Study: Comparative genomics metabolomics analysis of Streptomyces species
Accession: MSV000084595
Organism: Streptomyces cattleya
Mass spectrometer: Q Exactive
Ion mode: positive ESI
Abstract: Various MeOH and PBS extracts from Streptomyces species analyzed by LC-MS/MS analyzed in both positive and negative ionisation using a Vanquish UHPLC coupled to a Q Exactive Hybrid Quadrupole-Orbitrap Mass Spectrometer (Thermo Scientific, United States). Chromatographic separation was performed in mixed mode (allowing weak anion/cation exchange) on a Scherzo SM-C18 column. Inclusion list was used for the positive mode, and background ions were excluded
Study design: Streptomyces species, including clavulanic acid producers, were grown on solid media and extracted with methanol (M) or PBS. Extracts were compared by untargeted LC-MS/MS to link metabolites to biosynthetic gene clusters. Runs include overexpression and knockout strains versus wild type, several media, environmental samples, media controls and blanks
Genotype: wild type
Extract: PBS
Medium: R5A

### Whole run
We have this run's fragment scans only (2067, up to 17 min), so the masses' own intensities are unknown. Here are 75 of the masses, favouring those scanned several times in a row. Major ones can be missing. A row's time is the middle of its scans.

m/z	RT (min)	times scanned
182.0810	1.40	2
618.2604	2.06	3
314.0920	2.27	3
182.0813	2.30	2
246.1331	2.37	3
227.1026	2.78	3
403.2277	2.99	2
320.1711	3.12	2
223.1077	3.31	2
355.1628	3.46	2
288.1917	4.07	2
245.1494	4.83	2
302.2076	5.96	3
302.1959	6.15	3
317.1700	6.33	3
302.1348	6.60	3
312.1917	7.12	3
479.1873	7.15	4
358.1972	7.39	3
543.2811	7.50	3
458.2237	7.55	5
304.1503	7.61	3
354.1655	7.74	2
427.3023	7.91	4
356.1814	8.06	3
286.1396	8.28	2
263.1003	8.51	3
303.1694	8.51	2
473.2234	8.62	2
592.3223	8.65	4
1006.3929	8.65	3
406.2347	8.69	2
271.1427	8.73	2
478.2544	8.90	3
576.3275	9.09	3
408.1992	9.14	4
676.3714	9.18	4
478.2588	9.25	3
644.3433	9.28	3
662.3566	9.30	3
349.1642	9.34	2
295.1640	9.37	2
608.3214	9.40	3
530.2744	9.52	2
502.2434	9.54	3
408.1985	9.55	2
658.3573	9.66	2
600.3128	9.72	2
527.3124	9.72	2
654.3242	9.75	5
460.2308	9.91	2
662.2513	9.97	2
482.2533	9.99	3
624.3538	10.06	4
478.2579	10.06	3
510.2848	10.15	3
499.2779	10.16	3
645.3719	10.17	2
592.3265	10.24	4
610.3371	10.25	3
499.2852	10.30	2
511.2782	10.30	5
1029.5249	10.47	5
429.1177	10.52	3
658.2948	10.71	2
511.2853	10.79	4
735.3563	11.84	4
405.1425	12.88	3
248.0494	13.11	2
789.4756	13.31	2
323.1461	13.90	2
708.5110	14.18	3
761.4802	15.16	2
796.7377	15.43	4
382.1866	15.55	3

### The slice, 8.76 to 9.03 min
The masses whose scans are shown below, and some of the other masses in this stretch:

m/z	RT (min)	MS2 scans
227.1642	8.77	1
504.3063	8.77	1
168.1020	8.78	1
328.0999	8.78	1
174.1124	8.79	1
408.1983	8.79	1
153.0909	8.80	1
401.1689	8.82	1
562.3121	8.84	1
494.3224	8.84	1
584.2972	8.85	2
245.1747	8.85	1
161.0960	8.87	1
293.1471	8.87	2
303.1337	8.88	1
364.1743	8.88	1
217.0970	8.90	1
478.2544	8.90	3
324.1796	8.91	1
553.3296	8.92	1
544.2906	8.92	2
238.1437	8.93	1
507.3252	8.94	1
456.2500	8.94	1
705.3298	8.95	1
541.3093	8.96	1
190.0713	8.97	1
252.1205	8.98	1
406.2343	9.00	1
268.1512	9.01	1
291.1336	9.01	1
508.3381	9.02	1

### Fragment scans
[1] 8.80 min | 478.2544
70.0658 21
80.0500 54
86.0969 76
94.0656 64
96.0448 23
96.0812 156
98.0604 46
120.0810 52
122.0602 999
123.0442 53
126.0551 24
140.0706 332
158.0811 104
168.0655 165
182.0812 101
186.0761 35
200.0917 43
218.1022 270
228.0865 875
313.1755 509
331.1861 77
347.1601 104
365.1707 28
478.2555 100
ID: C24H36N3O7+; most likely C24H35N3O7 as [M+H]+. No structure assigned.
Assigned peaks:
  478.2555 C24H36N3O7+ (precursor)
  347.1601 C18H23N2O5+
  331.1861 C15H27N2O6+
  313.1755 C15H25N2O5+
  228.0865 C10H14NO5+
  218.1022 C9H16NO5+
  200.0917 C9H14NO4+
  182.0812 C9H12NO3+
  168.0655 C8H10NO3+
  158.0811 C7H12NO3+
  140.0706 C7H10NO2+
  123.0442 C7H7O2+
  122.0602 C7H8NO+
  120.0810 C8H10N+
  98.0604 C5H8NO+
  96.0812 C6H10N+
  94.0656 C6H8N+
  86.0969 C5H12N+
  80.0500 C5H6N+

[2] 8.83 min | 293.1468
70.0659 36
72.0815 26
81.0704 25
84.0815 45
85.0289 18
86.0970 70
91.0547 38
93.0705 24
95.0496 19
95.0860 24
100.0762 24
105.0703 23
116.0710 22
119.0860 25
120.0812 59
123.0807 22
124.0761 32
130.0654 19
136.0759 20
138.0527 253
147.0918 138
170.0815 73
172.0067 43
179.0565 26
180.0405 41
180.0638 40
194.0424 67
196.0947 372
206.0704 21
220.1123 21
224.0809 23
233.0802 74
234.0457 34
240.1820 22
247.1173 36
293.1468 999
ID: Ion formula probably C13H22N2NaO4+. Class: Carboxylic acids and derivatives.
Assigned peaks:
  293.1468 C13H22N2NaO4+ (precursor)
  196.0947 C8H15NNaO3+
  194.0424 C7H9NNaO4+
  180.0638 C7H11NNaO3+
  170.0815 C8H12NO3+
  147.0918 C9H11N2+
  138.0527 C5H9NNaO2+
  136.0759 C8H10NO+
  130.0654 C9H8N+
  124.0761 C7H10NO+
  123.0807 C8H11O+
  120.0812 C8H10N+
  119.0860 C9H11+
  116.0710 C5H10NO2+
  105.0703 C8H9+
  100.0762 C5H10NO+
  95.0860 C7H11+
  95.0496 C6H7O+
  93.0705 C7H9+
  91.0547 C7H7+
  86.0970 C5H12N+
  85.0289 C4H5O2+
  84.0815 C5H10N+
  81.0704 C6H9+
  72.0815 C4H10N+
  70.0659 C4H8N+

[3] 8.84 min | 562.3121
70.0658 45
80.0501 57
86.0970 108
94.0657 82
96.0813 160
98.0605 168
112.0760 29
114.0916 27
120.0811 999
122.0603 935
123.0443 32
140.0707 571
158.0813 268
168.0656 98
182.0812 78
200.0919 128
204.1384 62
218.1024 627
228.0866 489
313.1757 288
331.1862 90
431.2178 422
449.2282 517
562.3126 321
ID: Tentatively CCC(C)C(=O)NC(Cc1ccccc1)C(=O)OC(CC(=O)O)C1C(OC(C)=O)CCN1C(=O)C(N)C(C)CC or a related isomer (C29H43N3O8, [M+H]+). Class: Peptidomimetics.
Assigned peaks:
  562.3126 C29H44N3O8+ (precursor)
  449.2282 C23H33N2O7+
  431.2178 C23H31N2O6+
  331.1862 C15H27N2O6+
  313.1757 C15H25N2O5+
  228.0866 C10H14NO5+
  218.1024 C9H16NO5+
  204.1384 C13H18NO+
  200.0919 C9H14NO4+
  182.0812 C9H12NO3+
  168.0656 C8H10NO3+
  158.0813 C7H12NO3+
  140.0707 C7H10NO2+
  122.0603 C7H8NO+
  120.0811 C8H10N+
  98.0605 C5H8NO+
  96.0813 C6H10N+
  94.0657 C6H8N+
  86.0970 C5H12N+
  80.0501 C5H6N+
  70.0658 C4H8N+
Ranked candidates for C29H43N3O8 [M+H]+:
  CCC(C)C(=O)NC(Cc1ccccc1)C(=O)OC(CC(=O)O)C1C(OC(C)=O)CCN1C(=O)C(N)C(C)CC: 0.26
  other: 0.74

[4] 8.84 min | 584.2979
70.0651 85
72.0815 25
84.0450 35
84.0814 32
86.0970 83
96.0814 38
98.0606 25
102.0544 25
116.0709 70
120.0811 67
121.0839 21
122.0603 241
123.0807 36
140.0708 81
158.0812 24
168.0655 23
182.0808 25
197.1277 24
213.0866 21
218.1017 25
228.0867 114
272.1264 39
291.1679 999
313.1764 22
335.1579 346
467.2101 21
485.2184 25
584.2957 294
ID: Candidate ion formulas, none certain: C29H47NO9P+ 0.68. The first would be C29H46NO9P as [M+H]+. Assuming C29H47NO9P+: fragments: 228.0867 C10H14NO5+, 140.0708 C7H10NO2+, 122.0603 C7H8NO+, 120.0811 C8H10N+, 116.0709 C5H10NO2+, 86.0970 C5H12N+, 70.0651 C4H8N+. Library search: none.

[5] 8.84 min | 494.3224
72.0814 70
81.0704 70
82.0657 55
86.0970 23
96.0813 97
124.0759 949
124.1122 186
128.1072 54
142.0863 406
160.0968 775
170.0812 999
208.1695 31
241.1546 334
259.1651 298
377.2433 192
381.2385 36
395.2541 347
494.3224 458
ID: Candidate ion formulas, none certain: C26H44N3O6+ 0.58. Assuming C26H44N3O6+: assigned product ions: 395.2541 C21H35N2O5+, 377.2433 C21H33N2O4+, 259.1651 C12H23N2O4+, 241.1546 C12H21N2O3+, 170.0812 C8H12NO3+, 160.0968 C7H14NO3+, 142.0863 C7H12NO2+, 128.1072 C7H14NO+, 124.1122 C8H14N+, 124.0759 C7H10NO+, 96.0813 C6H10N+, 82.0657 C5H8N+, 81.0704 C6H9+, 72.0814 C4H10N+. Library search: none.

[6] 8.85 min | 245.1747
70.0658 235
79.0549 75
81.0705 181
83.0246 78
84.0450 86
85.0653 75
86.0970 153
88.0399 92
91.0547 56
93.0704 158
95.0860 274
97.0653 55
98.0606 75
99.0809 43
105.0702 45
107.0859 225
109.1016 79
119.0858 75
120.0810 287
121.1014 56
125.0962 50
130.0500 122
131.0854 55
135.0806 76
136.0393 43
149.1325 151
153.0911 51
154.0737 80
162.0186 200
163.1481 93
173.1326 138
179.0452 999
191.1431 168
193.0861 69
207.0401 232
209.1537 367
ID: Neutral losses: 2 H2O to 209.1537, 3 H2O to 191.1431. By mass alone: 125.0962 C8H13O+, 120.0810 C8H10N+, 109.1016 C8H13+, 97.0653 C6H9O+, 95.0860 C7H11+, 86.0970 C5H12N+, 85.0653 C5H9O+, 81.0705 C6H9+, 70.0658 C4H8N+. Often a marker: 120.0810 (phenylalanine immonium), 86.0970 (leucine or isoleucine immonium), 70.0658 (proline immonium); isomers are possible. No confident formula. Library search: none.

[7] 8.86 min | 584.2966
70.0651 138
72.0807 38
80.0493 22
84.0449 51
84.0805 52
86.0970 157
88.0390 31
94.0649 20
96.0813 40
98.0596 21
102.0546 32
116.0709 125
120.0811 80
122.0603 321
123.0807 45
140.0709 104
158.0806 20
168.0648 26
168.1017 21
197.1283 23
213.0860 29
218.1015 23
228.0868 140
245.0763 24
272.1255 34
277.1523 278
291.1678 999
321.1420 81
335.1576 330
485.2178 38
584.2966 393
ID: By mass alone: 140.0709 C7H10NO2+, 122.0603 C7H8NO+, 120.0811 C8H10N+, 116.0709 C5H10NO2+, 86.0970 C5H12N+, 84.0805 C5H10N+, 84.0449 C4H6NO+, 70.0651 C4H8N+. Often a marker: 86.0970 (leucine or isoleucine immonium); isomers are possible. Candidate ion formulas, none certain: C31H42N3O8+ 0.36. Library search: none.

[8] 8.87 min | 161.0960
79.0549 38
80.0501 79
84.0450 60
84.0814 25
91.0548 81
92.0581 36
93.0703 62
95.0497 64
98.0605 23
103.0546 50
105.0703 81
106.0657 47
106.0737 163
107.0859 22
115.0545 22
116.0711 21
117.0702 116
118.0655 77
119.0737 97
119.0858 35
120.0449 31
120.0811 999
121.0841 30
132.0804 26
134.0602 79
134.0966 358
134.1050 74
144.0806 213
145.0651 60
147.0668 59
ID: By mass alone: 120.0811 C8H10N+, 118.0655 C8H8N+, 117.0702 C9H9+, 105.0703 C8H9+, 95.0497 C6H7O+, 93.0703 C7H9+, 91.0548 C7H7+. Often a marker: 120.0811 (phenylalanine immonium); isomers are possible. No confident formula. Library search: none.

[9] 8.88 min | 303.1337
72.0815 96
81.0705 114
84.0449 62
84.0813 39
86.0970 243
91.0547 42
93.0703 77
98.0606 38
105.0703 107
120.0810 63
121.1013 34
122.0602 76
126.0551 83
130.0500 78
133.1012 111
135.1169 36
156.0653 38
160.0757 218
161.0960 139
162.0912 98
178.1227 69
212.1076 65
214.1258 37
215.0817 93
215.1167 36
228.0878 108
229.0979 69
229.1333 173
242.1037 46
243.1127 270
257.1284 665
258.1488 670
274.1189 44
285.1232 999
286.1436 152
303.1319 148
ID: C16H19N2O4+; most likely C16H18N2O4 as [M+H]+. No structure assigned.
Assigned peaks:
  303.1319 C16H19N2O4+ (precursor)
  285.1232 C16H17N2O3+
  257.1284 C15H17N2O2+
  243.1127 C14H15N2O2+
  229.1333 C14H17N2O+
  229.0979 C13H13N2O2+
  215.0817 C12H11N2O2+
  212.1076 C14H14NO+
  178.1227 C11H16NO+
  162.0912 C10H12NO+
  161.0960 C11H13O+
  160.0757 C10H10NO+
  133.1012 C10H13+
  130.0500 C5H8NO3+
  126.0551 C6H8NO2+
  122.0602 C7H8NO+
  120.0810 C8H10N+
  105.0703 C8H9+
  93.0703 C7H9+
  91.0547 C7H7+
  86.0970 C5H12N+
  84.0449 C4H6NO+
  81.0705 C6H9+
  72.0815 C4H10N+

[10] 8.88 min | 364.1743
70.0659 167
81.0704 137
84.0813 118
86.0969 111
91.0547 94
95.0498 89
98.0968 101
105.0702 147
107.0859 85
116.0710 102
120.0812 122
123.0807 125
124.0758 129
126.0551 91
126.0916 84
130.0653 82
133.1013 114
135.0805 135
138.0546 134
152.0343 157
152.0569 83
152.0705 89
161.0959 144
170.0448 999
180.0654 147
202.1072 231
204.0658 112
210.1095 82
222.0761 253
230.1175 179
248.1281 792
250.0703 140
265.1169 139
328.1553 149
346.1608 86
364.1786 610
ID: Neutral losses: C8H13NO5 to 161.0959. Candidate ion formulas, none certain: C19H26NO6+ 0.81. The first would be C19H25NO6 as [M+H]+. Assuming C19H26NO6+: peaks explained: 328.1553 C19H22NO4+, 248.1281 C14H18NO3+, 230.1175 C14H16NO2+, 222.0761 C11H12NO4+, 204.0658 C11H10NO3+, 202.1072 C9H16NO4+, 180.0654 C9H10NO3+, 170.0448 C7H8NO4+, 161.0959 C11H13O+, 152.0705 C8H10NO2+, 152.0343 C7H6NO3+, 138.0546 C7H8NO2+, 135.0805 C9H11O+, 133.1013 C10H13+, 130.0653 C9H8N+, 126.0916 C7H12NO+, 126.0551 C6H8NO2+, 124.0758 C7H10NO+, 123.0807 C8H11O+, 120.0812 C8H10N+, 116.0710 C5H10NO2+, 107.0859 C8H11+, 105.0702 C8H9+, 98.0968 C6H12N+, 95.0498 C6H7O+, 91.0547 C7H7+, 86.0969 C5H12N+, 84.0813 C5H10N+, 81.0704 C6H9+, 70.0659 C4H8N+. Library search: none.

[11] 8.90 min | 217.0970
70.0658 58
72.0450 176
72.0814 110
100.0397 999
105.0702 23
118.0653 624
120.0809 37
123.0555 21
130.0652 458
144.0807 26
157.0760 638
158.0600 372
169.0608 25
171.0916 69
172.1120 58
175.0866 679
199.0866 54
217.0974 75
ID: Composition C12H13N2O2+; not identified further. Class: Indoles and derivatives.
Assigned peaks:
  217.0974 C12H13N2O2+ (precursor)
  199.0866 C12H11N2O+
  175.0866 C10H11N2O+
  171.0916 C11H11N2+
  158.0600 C10H8NO+
  157.0760 C10H9N2+
  130.0652 C9H8N+
  118.0653 C8H8N+
  100.0397 C4H6NO2+
  72.0450 C3H6NO+
  70.0658 C4H8N+

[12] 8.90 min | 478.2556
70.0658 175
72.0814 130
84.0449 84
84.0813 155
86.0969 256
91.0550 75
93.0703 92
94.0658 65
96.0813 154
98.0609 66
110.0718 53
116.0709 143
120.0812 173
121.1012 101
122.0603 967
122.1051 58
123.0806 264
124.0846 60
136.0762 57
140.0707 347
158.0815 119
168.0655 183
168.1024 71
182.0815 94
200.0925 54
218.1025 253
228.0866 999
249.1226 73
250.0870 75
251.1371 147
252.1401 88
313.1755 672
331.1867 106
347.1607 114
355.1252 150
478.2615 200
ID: C24H36N3O7+; most likely C24H35N3O7 as [M+H]+. No structure assigned.
Assigned peaks:
  347.1607 C18H23N2O5+
  331.1867 C15H27N2O6+
  313.1755 C15H25N2O5+
  250.0870 C16H12NO2+
  228.0866 C10H14NO5+
  218.1025 C9H16NO5+
  200.0925 C9H14NO4+
  182.0815 C9H12NO3+
  168.1024 C9H14NO2+
  168.0655 C8H10NO3+
  158.0815 C7H12NO3+
  140.0707 C7H10NO2+
  136.0762 C8H10NO+
  123.0806 C8H11O+
  122.0603 C7H8NO+
  121.1012 C9H13+
  120.0812 C8H10N+
  116.0709 C5H10NO2+
  110.0718 C5H8N3+
  98.0609 C5H8NO+
  96.0813 C6H10N+
  94.0658 C6H8N+
  93.0703 C7H9+
  91.0550 C7H7+
  86.0969 C5H12N+
  84.0813 C5H10N+
  84.0449 C4H6NO+
  72.0814 C4H10N+
  70.0658 C4H8N+

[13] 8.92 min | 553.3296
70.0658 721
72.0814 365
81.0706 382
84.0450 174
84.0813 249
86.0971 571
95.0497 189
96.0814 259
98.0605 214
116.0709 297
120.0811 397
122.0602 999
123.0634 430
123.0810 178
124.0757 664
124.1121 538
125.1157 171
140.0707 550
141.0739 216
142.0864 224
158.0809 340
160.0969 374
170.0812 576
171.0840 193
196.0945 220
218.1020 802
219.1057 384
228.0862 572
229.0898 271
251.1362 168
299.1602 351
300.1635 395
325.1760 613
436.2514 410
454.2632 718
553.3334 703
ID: By mass alone: 170.0812 C8H12NO3+, 160.0969 C7H14NO3+, 142.0864 C7H12NO2+, 140.0707 C7H10NO2+, 124.1121 C8H14N+, 124.0757 C7H10NO+, 123.0810 C8H11O+, 122.0602 C7H8NO+, 120.0811 C8H10N+, 116.0709 C5H10NO2+, 98.0605 C5H8NO+, 96.0814 C6H10N+, 95.0497 C6H7O+, 86.0971 C5H12N+, 84.0813 C5H10N+, 84.0450 C4H6NO+, 81.0706 C6H9+, 72.0814 C4H10N+, 70.0658 C4H8N+. Often a marker: 120.0811 (phenylalanine immonium), 86.0971 (leucine or isoleucine immonium), 84.0813 (lysine or pipecolate immonium); isomers are possible. No confident formula. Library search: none.

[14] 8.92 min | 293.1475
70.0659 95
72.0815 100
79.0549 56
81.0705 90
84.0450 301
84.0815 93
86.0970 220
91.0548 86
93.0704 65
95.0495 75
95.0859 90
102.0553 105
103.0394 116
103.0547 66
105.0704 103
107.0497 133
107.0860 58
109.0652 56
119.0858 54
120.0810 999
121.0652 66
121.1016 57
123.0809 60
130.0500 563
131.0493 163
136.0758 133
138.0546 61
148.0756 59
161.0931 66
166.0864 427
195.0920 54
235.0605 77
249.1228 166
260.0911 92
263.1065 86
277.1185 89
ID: By mass alone: 136.0758 C8H10NO+, 130.0500 C5H8NO3+, 123.0809 C8H11O+, 121.1016 C9H13+, 121.0652 C8H9O+, 120.0810 C8H10N+, 119.0858 C9H11+, 109.0652 C7H9O+, 107.0860 C8H11+, 107.0497 C7H7O+, 105.0704 C8H9+, 103.0394 C4H7O3+, 102.0553 C4H8NO2+, 95.0859 C7H11+, 95.0495 C6H7O+, 93.0704 C7H9+, 91.0548 C7H7+, 86.0970 C5H12N+, 84.0815 C5H10N+, 84.0450 C4H6NO+, 81.0705 C6H9+, 79.0549 C6H7+, 72.0815 C4H10N+. Often a marker: 120.0810 (phenylalanine immonium), 86.0970 (leucine or isoleucine immonium), 84.0450 (glutamate or glutamine fragment); isomers are possible. No confident formula. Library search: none.

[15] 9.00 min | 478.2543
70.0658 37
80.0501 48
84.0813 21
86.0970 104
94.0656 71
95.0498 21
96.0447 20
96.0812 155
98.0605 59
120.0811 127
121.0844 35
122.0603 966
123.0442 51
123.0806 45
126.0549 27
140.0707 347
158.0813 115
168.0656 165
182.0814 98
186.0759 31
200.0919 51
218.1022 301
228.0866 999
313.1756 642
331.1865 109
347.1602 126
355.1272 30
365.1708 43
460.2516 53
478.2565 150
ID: C24H36N3O7+; most likely C24H35N3O7 as [M+H]+. No structure assigned.
Assigned peaks:
  478.2565 C24H36N3O7+ (precursor)
  365.1708 C18H25N2O6+
  347.1602 C18H23N2O5+
  331.1865 C15H27N2O6+
  313.1756 C15H25N2O5+
  228.0866 C10H14NO5+
  218.1022 C9H16NO5+
  200.0919 C9H14NO4+
  182.0814 C9H12NO3+
  168.0656 C8H10NO3+
  158.0813 C7H12NO3+
  140.0707 C7H10NO2+
  123.0806 C8H11O+
  123.0442 C7H7O2+
  122.0603 C7H8NO+
  120.0811 C8H10N+
  98.0605 C5H8NO+
  96.0812 C6H10N+
  94.0656 C6H8N+
  86.0970 C5H12N+
  80.0501 C5H6N+

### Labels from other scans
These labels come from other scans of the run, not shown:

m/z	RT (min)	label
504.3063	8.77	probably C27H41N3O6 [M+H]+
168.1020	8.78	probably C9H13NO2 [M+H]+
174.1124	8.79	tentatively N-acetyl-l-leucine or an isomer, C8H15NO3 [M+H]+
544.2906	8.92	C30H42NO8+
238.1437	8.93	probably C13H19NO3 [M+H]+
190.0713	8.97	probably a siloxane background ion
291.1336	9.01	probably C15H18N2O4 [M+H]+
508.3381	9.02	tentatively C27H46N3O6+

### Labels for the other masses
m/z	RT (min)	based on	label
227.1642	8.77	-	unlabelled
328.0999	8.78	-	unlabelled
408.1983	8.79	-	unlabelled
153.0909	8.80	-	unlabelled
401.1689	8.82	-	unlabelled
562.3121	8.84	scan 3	tentatively CCC(C)C(=O)NC(Cc1ccccc1)C(=O)OC(CC(=O)O)C1C(OC(C)=O)CCN1C(=O)C(N)C(C)CC or an isomer, C29H43N3O8 [M+H]+
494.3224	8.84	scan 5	unlabelled
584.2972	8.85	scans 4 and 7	unlabelled
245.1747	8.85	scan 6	unlabelled
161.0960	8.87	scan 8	unlabelled
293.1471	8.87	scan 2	tentatively C13H22N2NaO4+
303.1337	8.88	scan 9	probably C16H18N2O4 [M+H]+
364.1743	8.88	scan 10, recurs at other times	unlabelled (perhaps background, or a peak's tail)
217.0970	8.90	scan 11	C12H13N2O2+
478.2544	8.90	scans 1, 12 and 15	probably C24H35N3O7 [M+H]+
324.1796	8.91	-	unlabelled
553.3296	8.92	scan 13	unlabelled
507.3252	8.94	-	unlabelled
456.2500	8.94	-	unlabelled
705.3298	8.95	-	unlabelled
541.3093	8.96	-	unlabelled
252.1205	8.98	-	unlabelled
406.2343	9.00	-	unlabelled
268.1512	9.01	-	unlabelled